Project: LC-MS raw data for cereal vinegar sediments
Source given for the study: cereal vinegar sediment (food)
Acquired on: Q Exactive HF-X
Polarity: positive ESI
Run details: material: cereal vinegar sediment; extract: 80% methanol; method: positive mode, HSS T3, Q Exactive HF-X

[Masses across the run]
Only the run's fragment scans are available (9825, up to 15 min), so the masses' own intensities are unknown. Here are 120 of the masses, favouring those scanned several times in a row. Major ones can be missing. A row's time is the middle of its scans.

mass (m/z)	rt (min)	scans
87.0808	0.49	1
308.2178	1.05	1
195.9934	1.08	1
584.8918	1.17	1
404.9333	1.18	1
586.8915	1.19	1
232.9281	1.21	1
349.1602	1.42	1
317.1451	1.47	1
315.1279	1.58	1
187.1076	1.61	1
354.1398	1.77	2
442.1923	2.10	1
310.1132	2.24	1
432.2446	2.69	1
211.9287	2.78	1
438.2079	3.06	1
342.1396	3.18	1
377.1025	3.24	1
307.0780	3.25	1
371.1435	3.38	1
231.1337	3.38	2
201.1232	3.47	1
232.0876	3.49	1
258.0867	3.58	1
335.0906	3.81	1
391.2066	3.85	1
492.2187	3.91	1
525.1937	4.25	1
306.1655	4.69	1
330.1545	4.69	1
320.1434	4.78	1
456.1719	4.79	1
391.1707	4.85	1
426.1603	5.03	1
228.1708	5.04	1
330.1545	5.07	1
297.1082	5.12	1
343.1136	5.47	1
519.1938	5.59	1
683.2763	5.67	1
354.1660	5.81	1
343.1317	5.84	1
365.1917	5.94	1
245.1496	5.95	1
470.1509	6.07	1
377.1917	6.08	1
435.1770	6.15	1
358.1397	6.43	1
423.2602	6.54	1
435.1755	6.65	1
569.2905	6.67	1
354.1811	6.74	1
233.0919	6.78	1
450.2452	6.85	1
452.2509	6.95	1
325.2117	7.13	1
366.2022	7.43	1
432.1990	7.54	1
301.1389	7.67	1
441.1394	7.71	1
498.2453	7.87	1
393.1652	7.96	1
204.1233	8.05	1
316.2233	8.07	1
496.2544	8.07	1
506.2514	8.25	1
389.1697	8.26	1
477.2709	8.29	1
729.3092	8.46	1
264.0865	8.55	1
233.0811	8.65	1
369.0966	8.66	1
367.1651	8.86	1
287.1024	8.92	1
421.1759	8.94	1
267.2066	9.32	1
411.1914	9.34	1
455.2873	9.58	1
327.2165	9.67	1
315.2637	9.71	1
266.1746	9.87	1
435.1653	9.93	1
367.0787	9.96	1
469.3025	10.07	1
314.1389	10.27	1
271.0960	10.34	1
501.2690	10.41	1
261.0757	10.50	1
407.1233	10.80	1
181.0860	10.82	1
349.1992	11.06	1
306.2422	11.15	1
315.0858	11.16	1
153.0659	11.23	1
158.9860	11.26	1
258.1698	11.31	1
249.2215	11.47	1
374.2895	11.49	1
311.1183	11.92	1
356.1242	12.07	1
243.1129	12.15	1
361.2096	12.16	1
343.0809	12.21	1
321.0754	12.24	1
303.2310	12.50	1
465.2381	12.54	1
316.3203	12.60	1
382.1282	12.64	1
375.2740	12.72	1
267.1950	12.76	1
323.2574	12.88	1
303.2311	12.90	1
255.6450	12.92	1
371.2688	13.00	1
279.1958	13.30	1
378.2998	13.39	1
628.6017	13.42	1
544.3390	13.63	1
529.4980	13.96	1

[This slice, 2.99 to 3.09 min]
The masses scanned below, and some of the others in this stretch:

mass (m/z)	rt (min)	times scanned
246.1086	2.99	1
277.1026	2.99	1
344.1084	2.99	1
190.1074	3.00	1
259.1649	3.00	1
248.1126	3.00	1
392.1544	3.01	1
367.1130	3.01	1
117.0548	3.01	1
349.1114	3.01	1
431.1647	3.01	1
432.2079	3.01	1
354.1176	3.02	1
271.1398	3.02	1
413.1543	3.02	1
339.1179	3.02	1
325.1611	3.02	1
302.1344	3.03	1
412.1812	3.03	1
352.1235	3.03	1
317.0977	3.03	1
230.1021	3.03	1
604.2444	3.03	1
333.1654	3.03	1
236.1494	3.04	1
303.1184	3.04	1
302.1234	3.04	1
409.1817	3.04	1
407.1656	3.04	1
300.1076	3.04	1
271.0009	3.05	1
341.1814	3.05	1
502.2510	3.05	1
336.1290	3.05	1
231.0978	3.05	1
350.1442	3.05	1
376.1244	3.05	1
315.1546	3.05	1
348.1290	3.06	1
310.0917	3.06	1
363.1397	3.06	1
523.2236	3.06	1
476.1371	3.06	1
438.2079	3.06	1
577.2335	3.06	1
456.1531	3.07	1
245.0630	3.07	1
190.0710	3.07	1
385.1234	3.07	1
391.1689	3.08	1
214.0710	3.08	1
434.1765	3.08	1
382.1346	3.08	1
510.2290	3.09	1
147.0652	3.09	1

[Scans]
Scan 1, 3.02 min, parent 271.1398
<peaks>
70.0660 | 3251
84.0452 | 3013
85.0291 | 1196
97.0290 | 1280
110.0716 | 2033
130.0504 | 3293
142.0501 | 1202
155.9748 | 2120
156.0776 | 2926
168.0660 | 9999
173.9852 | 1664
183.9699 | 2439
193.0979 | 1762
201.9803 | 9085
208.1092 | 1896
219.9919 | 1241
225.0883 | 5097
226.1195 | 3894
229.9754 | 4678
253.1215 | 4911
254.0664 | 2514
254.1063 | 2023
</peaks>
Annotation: Precursor loses CH3NO to 226.1195. By mass alone: 168.0660 C8H10NO3+, 156.0776 C6H10N3O2+, 142.0501 C6H8NO3+, 130.0504 C5H8NO3+, 110.0716 C5H8N3+, 84.0452 C4H6NO+, 70.0660 C4H8N+.

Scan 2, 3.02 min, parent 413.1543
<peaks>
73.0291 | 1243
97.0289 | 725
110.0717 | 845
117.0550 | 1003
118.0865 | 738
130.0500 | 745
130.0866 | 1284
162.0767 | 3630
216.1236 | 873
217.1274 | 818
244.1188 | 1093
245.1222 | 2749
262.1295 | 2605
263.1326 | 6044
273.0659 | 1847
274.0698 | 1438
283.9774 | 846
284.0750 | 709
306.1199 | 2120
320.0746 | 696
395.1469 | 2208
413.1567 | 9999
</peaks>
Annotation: By mass alone: 130.0866 C6H12NO2+, 130.0500 C5H8NO3+, 118.0865 C5H12NO2+, 117.0550 C5H9O3+, 110.0717 C5H8N3+, 97.0289 C5H5O2+, 73.0291 C3H5O2+.

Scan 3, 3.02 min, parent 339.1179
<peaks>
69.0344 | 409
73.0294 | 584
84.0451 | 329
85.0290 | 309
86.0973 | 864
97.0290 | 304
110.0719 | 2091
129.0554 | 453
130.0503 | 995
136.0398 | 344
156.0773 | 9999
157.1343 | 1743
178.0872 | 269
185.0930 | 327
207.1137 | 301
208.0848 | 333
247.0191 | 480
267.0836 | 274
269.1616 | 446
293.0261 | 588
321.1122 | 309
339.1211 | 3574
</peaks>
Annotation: By mass alone: 157.1343 C8H17N2O+, 156.0773 C6H10N3O2+, 130.0503 C5H8NO3+, 110.0719 C5H8N3+, 86.0973 C5H12N+, 73.0294 C3H5O2+.

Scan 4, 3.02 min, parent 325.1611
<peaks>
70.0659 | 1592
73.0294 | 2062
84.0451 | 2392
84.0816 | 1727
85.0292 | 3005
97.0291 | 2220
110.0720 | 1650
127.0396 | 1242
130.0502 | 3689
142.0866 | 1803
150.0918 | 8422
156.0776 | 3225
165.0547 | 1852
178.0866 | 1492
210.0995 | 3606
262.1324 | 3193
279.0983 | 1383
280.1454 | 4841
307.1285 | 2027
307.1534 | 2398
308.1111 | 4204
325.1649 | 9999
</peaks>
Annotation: By mass alone: 156.0776 C6H10N3O2+, 142.0866 C7H12NO2+, 130.0502 C5H8NO3+, 127.0396 C6H7O3+, 110.0720 C5H8N3+, 97.0291 C5H5O2+, 85.0292 C4H5O2+, 84.0816 C5H10N+, 84.0451 C4H6NO+, 73.0294 C3H5O2+, 70.0659 C4H8N+.

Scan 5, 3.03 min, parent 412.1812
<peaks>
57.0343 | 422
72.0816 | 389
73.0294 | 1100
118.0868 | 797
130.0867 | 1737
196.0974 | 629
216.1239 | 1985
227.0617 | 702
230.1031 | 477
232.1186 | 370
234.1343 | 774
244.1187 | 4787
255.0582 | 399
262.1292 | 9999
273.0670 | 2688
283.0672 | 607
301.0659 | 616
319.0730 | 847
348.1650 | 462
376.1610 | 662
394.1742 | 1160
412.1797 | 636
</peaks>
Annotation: Composition C16H30NO11+; not identified further. Class: Carboxylic acids and derivatives.
Peak formulas, by exact mass:
m/z 57.0343 C3H5O+
m/z 73.0294 C3H5O2+
m/z 118.0868 C5H12NO2+
m/z 130.0867 C6H12NO2+
m/z 196.0974 C10H14NO3+
m/z 216.1239 C10H18NO4+ (loss of C6H12O7)
m/z 230.1031 C10H16NO5+ (loss of C6H14O6)
m/z 234.1343 C10H20NO5+ (loss of C6H10O6)
m/z 244.1187 C11H18NO5+ (loss of C5H12O6)
m/z 262.1292 C11H20NO6+ (loss of C5H10O5)
m/z 283.0672 C9H15O10+ (loss of C7H15NO)
m/z 376.1610 C16H26NO9+ (loss of 2 H2O)
m/z 394.1742 C16H28NO10+ (loss of H2O)
m/z 412.1797 precursor

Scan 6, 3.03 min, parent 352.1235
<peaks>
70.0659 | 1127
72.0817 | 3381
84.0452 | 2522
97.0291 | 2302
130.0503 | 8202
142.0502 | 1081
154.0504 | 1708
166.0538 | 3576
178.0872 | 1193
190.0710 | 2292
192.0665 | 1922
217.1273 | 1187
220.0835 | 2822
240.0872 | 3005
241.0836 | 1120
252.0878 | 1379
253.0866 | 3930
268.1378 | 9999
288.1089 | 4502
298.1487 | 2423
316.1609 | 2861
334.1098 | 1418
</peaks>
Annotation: C13H22NO10+; most likely C13H21NO10 as [M+H]+. No structure assigned.
Peak formulas, by exact mass:
m/z 70.0659 C4H8N+
m/z 72.0817 C4H10N+
m/z 84.0452 C4H6NO+
m/z 97.0291 C5H5O2+
m/z 130.0503 C5H8NO3+
m/z 142.0502 C6H8NO3+
m/z 154.0504 C7H8NO3+ (loss of C6H14O7)
m/z 178.0872 C10H12NO2+
m/z 190.0710 C7H12NO5+ (loss of C6H10O5)
m/z 192.0665 C10H10NO3+
m/z 220.0835 C8H14NO6+ (loss of C5H8O4)
m/z 240.0872 C11H14NO5+
m/z 252.0878 C12H14NO5+
m/z 288.1089 C12H18NO7+ (loss of CH2O2 + H2O)

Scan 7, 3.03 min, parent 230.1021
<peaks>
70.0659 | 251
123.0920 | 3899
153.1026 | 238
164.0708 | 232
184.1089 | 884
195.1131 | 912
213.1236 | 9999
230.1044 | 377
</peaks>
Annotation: Ion formula probably C10H16NO5+. This scan alone may not settle the call. Some main peaks are unassigned, so the spectrum may be mixed.

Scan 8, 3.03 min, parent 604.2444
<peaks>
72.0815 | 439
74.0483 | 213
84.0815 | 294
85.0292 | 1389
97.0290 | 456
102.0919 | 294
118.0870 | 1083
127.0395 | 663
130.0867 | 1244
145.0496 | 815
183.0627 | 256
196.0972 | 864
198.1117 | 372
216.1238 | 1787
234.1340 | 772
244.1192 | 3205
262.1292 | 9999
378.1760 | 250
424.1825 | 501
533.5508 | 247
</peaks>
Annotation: C23H42NO17+; most likely C23H41NO17 as [M+H]+. No structure assigned.
Peak formulas, by exact mass:
m/z 72.0815 C4H10N+
m/z 85.0292 C4H5O2+
m/z 97.0290 C5H5O2+
m/z 118.0870 C5H12NO2+
m/z 127.0395 C6H7O3+
m/z 130.0867 C6H12NO2+
m/z 145.0496 C6H9O4+
m/z 196.0972 C10H14NO3+
m/z 216.1238 C10H18NO4+
m/z 234.1340 C10H20NO5+
m/z 244.1192 C11H18NO5+
m/z 262.1292 C11H20NO6+
m/z 424.1825 C17H30NO11+ (loss of C6H12O6)

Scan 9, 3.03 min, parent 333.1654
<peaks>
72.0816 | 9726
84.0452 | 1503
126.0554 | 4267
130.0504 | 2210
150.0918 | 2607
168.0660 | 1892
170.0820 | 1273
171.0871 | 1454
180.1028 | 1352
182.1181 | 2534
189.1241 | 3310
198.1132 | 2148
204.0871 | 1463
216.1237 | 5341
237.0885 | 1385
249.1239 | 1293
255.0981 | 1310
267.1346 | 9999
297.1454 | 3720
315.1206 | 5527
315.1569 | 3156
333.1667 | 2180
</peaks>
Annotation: Ion formula probably C14H25N2O7+.
Peak formulas, by exact mass:
m/z 72.0816 C4H10N+
m/z 84.0452 C4H6NO+
m/z 126.0554 C6H8NO2+
m/z 130.0504 C5H8NO3+
m/z 150.0918 C9H12NO+ (loss of C5H13NO6)
m/z 168.0660 C8H10NO3+ (loss of C6H15NO4)
m/z 170.0820 C8H12NO3+ (loss of C6H13NO4)
m/z 180.1028 C10H14NO2+ (loss of C4H11NO5)
m/z 182.1181 C10H16NO2+ (loss of C4H9NO5)
m/z 189.1241 C8H17N2O3+ (loss of C6H8O4)
m/z 198.1132 C10H16NO3+ (loss of C4H9NO4)
m/z 204.0871 C8H14NO5+ (loss of C6H11NO2)
m/z 216.1237 C10H18NO4+ (loss of C4H7NO3)
m/z 237.0885 C11H13N2O4+
m/z 249.1239 C13H17N2O3+
m/z 255.0981 C11H15N2O5+
m/z 267.1346 C13H19N2O4+
m/z 297.1454 C14H21N2O5+ (loss of 2 H2O)
m/z 315.1569 C14H23N2O6+ (loss of H2O)
m/z 333.1667 precursor

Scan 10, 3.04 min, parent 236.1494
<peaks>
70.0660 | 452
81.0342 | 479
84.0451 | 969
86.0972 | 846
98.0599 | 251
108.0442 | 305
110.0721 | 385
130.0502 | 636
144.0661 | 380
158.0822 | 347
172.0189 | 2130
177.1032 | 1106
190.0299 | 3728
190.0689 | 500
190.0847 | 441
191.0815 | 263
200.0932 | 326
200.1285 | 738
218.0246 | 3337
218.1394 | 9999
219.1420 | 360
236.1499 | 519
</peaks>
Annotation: C10H22NO5+; most likely C10H21NO5 as [M+H]+. No structure assigned.

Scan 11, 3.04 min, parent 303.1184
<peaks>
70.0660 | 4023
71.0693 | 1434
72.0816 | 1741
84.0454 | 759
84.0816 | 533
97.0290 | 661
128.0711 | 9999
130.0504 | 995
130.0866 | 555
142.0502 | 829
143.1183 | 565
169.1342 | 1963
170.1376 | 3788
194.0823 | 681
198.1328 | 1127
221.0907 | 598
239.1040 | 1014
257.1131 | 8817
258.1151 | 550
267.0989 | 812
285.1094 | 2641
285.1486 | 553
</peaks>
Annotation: Composition C12H19N2O7+; not identified further.
Peak formulas, by exact mass:
m/z 70.0660 C4H8N+
m/z 72.0816 C4H10N+
m/z 84.0454 C4H6NO+
m/z 84.0816 C5H10N+
m/z 97.0290 C5H5O2+
m/z 128.0711 C6H10NO2+ (loss of C6H9NO5)
m/z 130.0504 C5H8NO3+ (loss of C7H11NO4)
m/z 130.0866 C6H12NO2+ (loss of C6H7NO5)
m/z 142.0502 C6H8NO3+ (loss of C6H11NO4)
m/z 143.1183 C7H15N2O+ (loss of C5H4O6)
m/z 169.1342 C9H17N2O+ (loss of C3H2O6)
m/z 194.0823 C10H12NO3+ (loss of C2H7NO4)
m/z 239.1040 C11H15N2O4+ (loss of CH2O2 + H2O)
m/z 267.0989 C12H15N2O5+ (loss of 2 H2O)
m/z 285.1094 C12H17N2O6+ (loss of H2O)

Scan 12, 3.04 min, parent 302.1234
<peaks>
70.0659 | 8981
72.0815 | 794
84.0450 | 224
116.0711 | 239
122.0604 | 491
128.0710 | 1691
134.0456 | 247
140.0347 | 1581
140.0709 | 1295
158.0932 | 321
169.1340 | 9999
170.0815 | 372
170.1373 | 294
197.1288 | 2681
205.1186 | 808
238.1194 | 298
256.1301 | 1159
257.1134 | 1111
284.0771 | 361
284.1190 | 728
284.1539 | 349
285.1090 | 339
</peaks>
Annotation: Composition C13H20NO7+; not identified further. This scan alone may not settle the call.

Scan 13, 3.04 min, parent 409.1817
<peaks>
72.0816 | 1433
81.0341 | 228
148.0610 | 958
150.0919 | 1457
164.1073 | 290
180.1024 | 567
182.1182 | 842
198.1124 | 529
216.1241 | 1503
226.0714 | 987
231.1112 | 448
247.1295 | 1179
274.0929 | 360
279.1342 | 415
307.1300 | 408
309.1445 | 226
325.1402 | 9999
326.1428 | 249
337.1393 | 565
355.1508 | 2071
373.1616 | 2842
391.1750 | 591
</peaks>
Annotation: C16H29N2O10+; most likely C16H28N2O10 as [M+H]+. No structure assigned. Class: Carboxylic acids and derivatives.
Candidates for C16H28N2O10 [M+H]+, with the chance of each:
11% N-(1-deoxyfructos-1-yl)-valyl-glutamate, CC(C)C(NCC1(O)OCC(O)C(O)C1O)C(=O)NC(CCC(=O)O)C(=O)O
3% N-(1-deoxyfructos-1-yl)-isoleucyl-aspartate, CCC(C)C(NCC1(O)OCC(O)C(O)C1O)C(=O)NC(CC(=O)O)C(=O)O
3% CC(C)C(NCC(=O)C(O)C(O)C(O)CO)C(=O)NC(CCC(=O)O)C(=O)O (in silico)
83% something else
Peak formulas, by exact mass:
m/z 72.0816 C4H10N+
m/z 148.0610 C5H10NO4+
m/z 150.0919 C9H12NO+
m/z 180.1024 C10H14NO2+
m/z 182.1182 C10H16NO2+
m/z 198.1124 C10H16NO3+
m/z 216.1241 C10H18NO4+ (loss of C6H11NO6)
m/z 247.1295 C10H19N2O5+ (loss of C6H10O5)
m/z 279.1342 C14H19N2O4+
m/z 307.1300 C15H19N2O5+
m/z 325.1402 C15H21N2O6+
m/z 355.1508 C16H23N2O7+ (loss of 3 H2O)
m/z 373.1616 C16H25N2O8+ (loss of 2 H2O)

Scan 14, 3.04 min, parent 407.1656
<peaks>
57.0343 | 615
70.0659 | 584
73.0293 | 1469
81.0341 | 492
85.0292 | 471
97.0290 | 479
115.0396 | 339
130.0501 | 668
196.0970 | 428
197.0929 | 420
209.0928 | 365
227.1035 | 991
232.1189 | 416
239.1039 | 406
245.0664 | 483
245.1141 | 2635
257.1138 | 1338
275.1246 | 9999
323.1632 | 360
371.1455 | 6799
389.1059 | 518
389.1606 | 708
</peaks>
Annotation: C16H27N2O10+; most likely C16H26N2O10 as [M+H]+. No structure assigned.
Peak formulas, by exact mass:
m/z 57.0343 C3H5O+
m/z 70.0659 C4H8N+
m/z 73.0293 C3H5O2+
m/z 81.0341 C5H5O+
m/z 85.0292 C4H5O2+
m/z 97.0290 C5H5O2+
m/z 130.0501 C5H8NO3+
m/z 196.0970 C10H14NO3+
m/z 197.0929 C9H13N2O3+
m/z 227.1035 C10H15N2O4+ (loss of C6H12O6)
m/z 232.1189 C10H18NO5+ (loss of C6H9NO5)
m/z 239.1039 C11H15N2O4+ (loss of C5H12O6)
m/z 245.0664 C10H13O7+ (loss of C6H14N2O3)
m/z 245.1141 C10H17N2O5+ (loss of C6H10O5)
m/z 257.1138 C11H17N2O5+ (loss of C5H10O5)
m/z 275.1246 C11H19N2O6+ (loss of C5H8O4)
m/z 371.1455 C16H23N2O8+ (loss of 2 H2O)

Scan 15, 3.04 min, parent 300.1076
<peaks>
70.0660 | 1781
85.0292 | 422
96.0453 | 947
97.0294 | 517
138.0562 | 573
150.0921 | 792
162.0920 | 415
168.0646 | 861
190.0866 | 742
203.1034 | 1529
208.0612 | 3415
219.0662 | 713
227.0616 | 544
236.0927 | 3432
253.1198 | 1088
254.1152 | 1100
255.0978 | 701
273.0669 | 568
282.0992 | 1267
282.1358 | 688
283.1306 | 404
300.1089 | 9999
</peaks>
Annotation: Formula only (level 4): C13H17NO7, [M+H]+.
Peak formulas, by exact mass:
m/z 70.0660 C4H8N+
m/z 85.0292 C4H5O2+
m/z 96.0453 C5H6NO+
m/z 97.0294 C5H5O2+
m/z 138.0562 C7H8NO2+ (loss of C6H10O5)
m/z 150.0921 C9H12NO+ (loss of C4H6O6)
m/z 162.0920 C10H12NO+ (loss of C3H6O6)
m/z 190.0866 C11H12NO2+ (loss of C2H6O5)
m/z 208.0612 C10H10NO4+ (loss of C3H8O3)
m/z 219.0662 C12H11O4+
m/z 236.0927 C12H14NO4+ (loss of CH2O2 + H2O)
m/z 282.0992 C13H16NO6+ (loss of H2O)
m/z 300.1089 precursor

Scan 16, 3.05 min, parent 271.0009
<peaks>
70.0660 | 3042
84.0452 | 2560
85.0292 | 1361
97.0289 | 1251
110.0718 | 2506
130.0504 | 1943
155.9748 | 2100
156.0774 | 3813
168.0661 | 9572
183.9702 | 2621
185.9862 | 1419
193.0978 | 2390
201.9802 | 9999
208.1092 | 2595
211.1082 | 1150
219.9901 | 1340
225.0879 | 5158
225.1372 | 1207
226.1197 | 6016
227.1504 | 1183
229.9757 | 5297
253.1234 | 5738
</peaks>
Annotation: By mass alone: 97.0289 C5H5O2+, 85.0292 C4H5O2+, 70.0660 C4H8N+.

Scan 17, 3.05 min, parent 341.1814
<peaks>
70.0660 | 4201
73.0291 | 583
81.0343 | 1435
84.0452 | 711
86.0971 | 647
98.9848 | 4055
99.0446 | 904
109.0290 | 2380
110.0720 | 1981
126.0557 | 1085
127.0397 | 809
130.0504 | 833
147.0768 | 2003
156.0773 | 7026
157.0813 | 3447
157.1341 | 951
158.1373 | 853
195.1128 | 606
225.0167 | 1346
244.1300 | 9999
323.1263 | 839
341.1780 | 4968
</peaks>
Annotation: By mass alone: 157.1341 C8H17N2O+, 156.0773 C6H10N3O2+, 147.0768 C5H11N2O3+, 130.0504 C5H8NO3+, 127.0397 C6H7O3+, 126.0557 C6H8NO2+, 110.0720 C5H8N3+, 109.0290 C6H5O2+, 99.0446 C5H7O2+, 86.0971 C5H12N+, 84.0452 C4H6NO+, 81.0343 C5H5O+, 73.0291 C3H5O2+, 70.0660 C4H8N+.

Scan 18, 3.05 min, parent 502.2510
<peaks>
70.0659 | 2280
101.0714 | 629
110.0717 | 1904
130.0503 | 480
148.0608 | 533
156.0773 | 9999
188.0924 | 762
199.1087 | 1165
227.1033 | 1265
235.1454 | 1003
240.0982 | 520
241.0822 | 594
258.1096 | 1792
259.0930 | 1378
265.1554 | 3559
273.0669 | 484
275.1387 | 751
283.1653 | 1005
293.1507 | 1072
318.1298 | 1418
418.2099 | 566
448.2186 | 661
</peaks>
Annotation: C21H36N5O9+; most likely C21H35N5O9 as [M+H]+. No structure assigned.
Peak formulas, by exact mass:
m/z 70.0659 C4H8N+
m/z 101.0714 C4H9N2O+
m/z 110.0717 C5H8N3+
m/z 130.0503 C5H8NO3+
m/z 148.0608 C5H10NO4+
m/z 156.0773 C6H10N3O2+
m/z 188.0924 C8H14NO4+
m/z 199.1087 C9H15N2O3+
m/z 227.1033 C10H15N2O4+
m/z 235.1454 C13H19N2O2+
m/z 240.0982 C10H14N3O4+
m/z 241.0822 C10H13N2O5+
m/z 258.1096 C10H16N3O5+
m/z 259.0930 C10H15N2O6+
m/z 265.1554 C14H21N2O3+
m/z 273.0669 C17H9N2O2+
m/z 283.1653 C12H21N5O3+•
m/z 293.1507 C15H21N2O4+
m/z 318.1298 C12H20N3O7+ (loss of C9H16N2O2)

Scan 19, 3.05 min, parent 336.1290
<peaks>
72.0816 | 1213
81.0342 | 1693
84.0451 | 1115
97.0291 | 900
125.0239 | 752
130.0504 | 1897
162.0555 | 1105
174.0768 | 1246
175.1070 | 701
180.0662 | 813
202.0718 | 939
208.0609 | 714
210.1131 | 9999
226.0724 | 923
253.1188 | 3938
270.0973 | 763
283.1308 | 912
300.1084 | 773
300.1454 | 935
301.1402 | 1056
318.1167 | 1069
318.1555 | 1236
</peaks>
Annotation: Ion formula probably C13H22NO9+. This scan alone may not settle the call.
Peak formulas, by exact mass:
m/z 72.0816 C4H10N+
m/z 81.0342 C5H5O+
m/z 84.0451 C4H6NO+
m/z 97.0291 C5H5O2+
m/z 125.0239 C6H5O3+
m/z 130.0504 C5H8NO3+
m/z 162.0555 C9H8NO2+
m/z 174.0768 C7H12NO4+ (loss of C6H10O5)
m/z 180.0662 C9H10NO3+
m/z 202.0718 C8H12NO5+ (loss of C5H10O4)
m/z 208.0609 C10H10NO4+
m/z 210.1131 C11H16NO3+ (loss of C2H6O6)
m/z 226.0724 C10H12NO5+
m/z 300.1084 C13H18NO7+ (loss of 2 H2O)

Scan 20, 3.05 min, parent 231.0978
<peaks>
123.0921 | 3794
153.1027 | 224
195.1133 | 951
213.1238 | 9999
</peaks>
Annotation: Composition C9H15N2O5+; not identified further. This ion alone may not settle the call. Some main peaks are unassigned, so the spectrum may be mixed.

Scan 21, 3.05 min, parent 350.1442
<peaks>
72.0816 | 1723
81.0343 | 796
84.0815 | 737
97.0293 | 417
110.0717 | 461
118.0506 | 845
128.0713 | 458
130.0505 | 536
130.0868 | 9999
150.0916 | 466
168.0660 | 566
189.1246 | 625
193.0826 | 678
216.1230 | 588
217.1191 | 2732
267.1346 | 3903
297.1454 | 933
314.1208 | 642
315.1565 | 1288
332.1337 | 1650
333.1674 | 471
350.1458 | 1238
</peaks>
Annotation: By mass alone: 130.0868 C6H12NO2+, 130.0505 C5H8NO3+, 118.0506 C4H8NO3+, 84.0815 C5H10N+, 81.0343 C5H5O+, 72.0816 C4H10N+.

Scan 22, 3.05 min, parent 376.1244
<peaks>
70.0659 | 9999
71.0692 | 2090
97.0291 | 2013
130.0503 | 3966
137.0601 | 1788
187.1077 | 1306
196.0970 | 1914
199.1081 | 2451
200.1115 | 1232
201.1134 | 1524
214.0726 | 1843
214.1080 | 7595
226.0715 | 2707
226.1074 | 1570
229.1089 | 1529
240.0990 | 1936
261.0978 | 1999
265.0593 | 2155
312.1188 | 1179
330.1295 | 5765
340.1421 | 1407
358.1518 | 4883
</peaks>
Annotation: Tentative formulas, best first: C12H24N3NaO7P+, score 0.13. Precursor loses C6H10O5 to 214.0726. By mass alone: 130.0503 C5H8NO3+, 97.0291 C5H5O2+, 70.0659 C4H8N+.

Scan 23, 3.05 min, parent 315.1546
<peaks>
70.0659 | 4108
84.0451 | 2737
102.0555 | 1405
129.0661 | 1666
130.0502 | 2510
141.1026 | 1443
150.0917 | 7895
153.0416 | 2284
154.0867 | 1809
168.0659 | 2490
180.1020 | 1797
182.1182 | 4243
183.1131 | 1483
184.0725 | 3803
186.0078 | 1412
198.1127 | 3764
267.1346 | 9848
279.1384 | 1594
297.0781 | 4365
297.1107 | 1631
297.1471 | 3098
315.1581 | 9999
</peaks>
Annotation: Precursor loses C5H8O4 to 183.1131. By mass alone: 154.0867 C8H12NO2+, 150.0917 C9H12NO+, 141.1026 C7H13N2O+, 130.0502 C5H8NO3+, 129.0661 C5H9N2O2+, 102.0555 C4H8NO2+, 84.0451 C4H6NO+, 70.0659 C4H8N+.

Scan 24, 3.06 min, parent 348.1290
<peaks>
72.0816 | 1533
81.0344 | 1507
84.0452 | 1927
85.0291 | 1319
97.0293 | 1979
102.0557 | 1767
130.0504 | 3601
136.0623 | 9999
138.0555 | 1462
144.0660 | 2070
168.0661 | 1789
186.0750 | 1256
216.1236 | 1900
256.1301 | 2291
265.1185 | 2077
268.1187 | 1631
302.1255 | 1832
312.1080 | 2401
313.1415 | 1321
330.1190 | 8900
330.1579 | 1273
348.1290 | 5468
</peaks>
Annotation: Ion formula probably C14H22NO9+. This ion alone may not settle the call.
Peak formulas, by exact mass:
m/z 72.0816 C4H10N+
m/z 81.0344 C5H5O+
m/z 84.0452 C4H6NO+
m/z 85.0291 C4H5O2+
m/z 97.0293 C5H5O2+
m/z 102.0557 C4H8NO2+
m/z 130.0504 C5H8NO3+
m/z 138.0555 C7H8NO2+
m/z 144.0660 C6H10NO3+
m/z 168.0661 C8H10NO3+ (loss of C6H12O6)
m/z 216.1236 C10H18NO4+ (loss of C4H4O5)
m/z 268.1187 C13H18NO5+ (loss of CH4O4)
m/z 302.1255 C13H20NO7+ (loss of CH2O2)
m/z 312.1080 C14H18NO7+ (loss of 2 H2O)
m/z 330.1190 C14H20NO8+ (loss of H2O)
m/z 348.1290 precursor

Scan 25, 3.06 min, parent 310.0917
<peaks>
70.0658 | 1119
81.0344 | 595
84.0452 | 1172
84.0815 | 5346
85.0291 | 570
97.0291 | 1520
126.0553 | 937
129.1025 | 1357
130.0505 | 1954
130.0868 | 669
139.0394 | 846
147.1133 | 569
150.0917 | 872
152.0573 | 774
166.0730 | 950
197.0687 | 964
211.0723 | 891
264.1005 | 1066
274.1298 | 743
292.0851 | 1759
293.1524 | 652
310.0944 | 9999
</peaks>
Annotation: By mass alone: 166.0730 C6H8N5O+, 147.1133 C6H15N2O2+, 139.0394 C7H7O3+, 130.0868 C6H12NO2+, 130.0505 C5H8NO3+, 126.0553 C6H8NO2+, 97.0291 C5H5O2+, 85.0291 C4H5O2+, 84.0815 C5H10N+, 84.0452 C4H6NO+, 81.0344 C5H5O+, 70.0658 C4H8N+.

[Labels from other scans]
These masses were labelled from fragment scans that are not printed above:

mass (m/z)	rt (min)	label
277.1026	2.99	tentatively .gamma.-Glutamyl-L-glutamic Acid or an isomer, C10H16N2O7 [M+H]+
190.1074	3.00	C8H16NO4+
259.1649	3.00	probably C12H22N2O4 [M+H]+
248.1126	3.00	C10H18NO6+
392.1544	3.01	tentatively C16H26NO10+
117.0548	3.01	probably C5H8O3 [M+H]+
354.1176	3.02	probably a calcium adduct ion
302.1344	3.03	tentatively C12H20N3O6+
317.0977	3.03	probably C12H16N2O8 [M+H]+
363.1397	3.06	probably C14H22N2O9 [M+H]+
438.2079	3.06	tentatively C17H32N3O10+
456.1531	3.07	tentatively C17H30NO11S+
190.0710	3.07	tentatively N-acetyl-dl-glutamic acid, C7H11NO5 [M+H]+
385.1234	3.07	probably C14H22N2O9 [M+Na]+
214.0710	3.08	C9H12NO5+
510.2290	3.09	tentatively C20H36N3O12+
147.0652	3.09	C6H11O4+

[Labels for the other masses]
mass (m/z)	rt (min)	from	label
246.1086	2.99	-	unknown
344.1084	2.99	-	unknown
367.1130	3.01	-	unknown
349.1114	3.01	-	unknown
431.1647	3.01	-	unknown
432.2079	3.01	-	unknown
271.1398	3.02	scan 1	unknown
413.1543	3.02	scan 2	unknown
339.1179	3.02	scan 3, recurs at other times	unknown (perhaps background, or a peak's tail)
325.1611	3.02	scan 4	unknown
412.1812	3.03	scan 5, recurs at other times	C16H30NO11+ (perhaps background, or a peak's tail)
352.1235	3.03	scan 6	probably C13H21NO10 [M+H]+
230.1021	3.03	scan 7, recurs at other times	tentatively C10H16NO5+ (the spectrum may be mixed) (perhaps background, or a peak's tail)
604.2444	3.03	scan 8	probably C23H41NO17 [M+H]+
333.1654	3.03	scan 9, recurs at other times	tentatively C14H25N2O7+ (perhaps background, or a peak's tail)
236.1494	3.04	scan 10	probably C10H21NO5 [M+H]+
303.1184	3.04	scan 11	C12H19N2O7+
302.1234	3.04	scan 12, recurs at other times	probably C13H20NO7+ (perhaps background, or a peak's tail)
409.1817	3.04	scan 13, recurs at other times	probably C16H28N2O10 [M+H]+ (perhaps background, or a peak's tail)
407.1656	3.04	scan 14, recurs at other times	probably C16H26N2O10 [M+H]+ (perhaps background, or a peak's tail)
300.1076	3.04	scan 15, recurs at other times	probably C13H17NO7 [M+H]+ (perhaps background, or a peak's tail)
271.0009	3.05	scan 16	unknown
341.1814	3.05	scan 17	unknown
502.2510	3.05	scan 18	probably C21H35N5O9 [M+H]+
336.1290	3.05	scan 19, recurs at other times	tentatively C13H22NO9+ (perhaps background, or a peak's tail)
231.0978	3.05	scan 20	probably C9H15N2O5+ (the spectrum may be mixed)
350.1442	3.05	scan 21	unknown
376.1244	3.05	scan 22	unknown
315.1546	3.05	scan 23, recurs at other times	unknown (perhaps background, or a peak's tail)
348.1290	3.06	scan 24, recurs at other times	tentatively C14H22NO9+ (perhaps background, or a peak's tail)
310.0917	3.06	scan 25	unknown
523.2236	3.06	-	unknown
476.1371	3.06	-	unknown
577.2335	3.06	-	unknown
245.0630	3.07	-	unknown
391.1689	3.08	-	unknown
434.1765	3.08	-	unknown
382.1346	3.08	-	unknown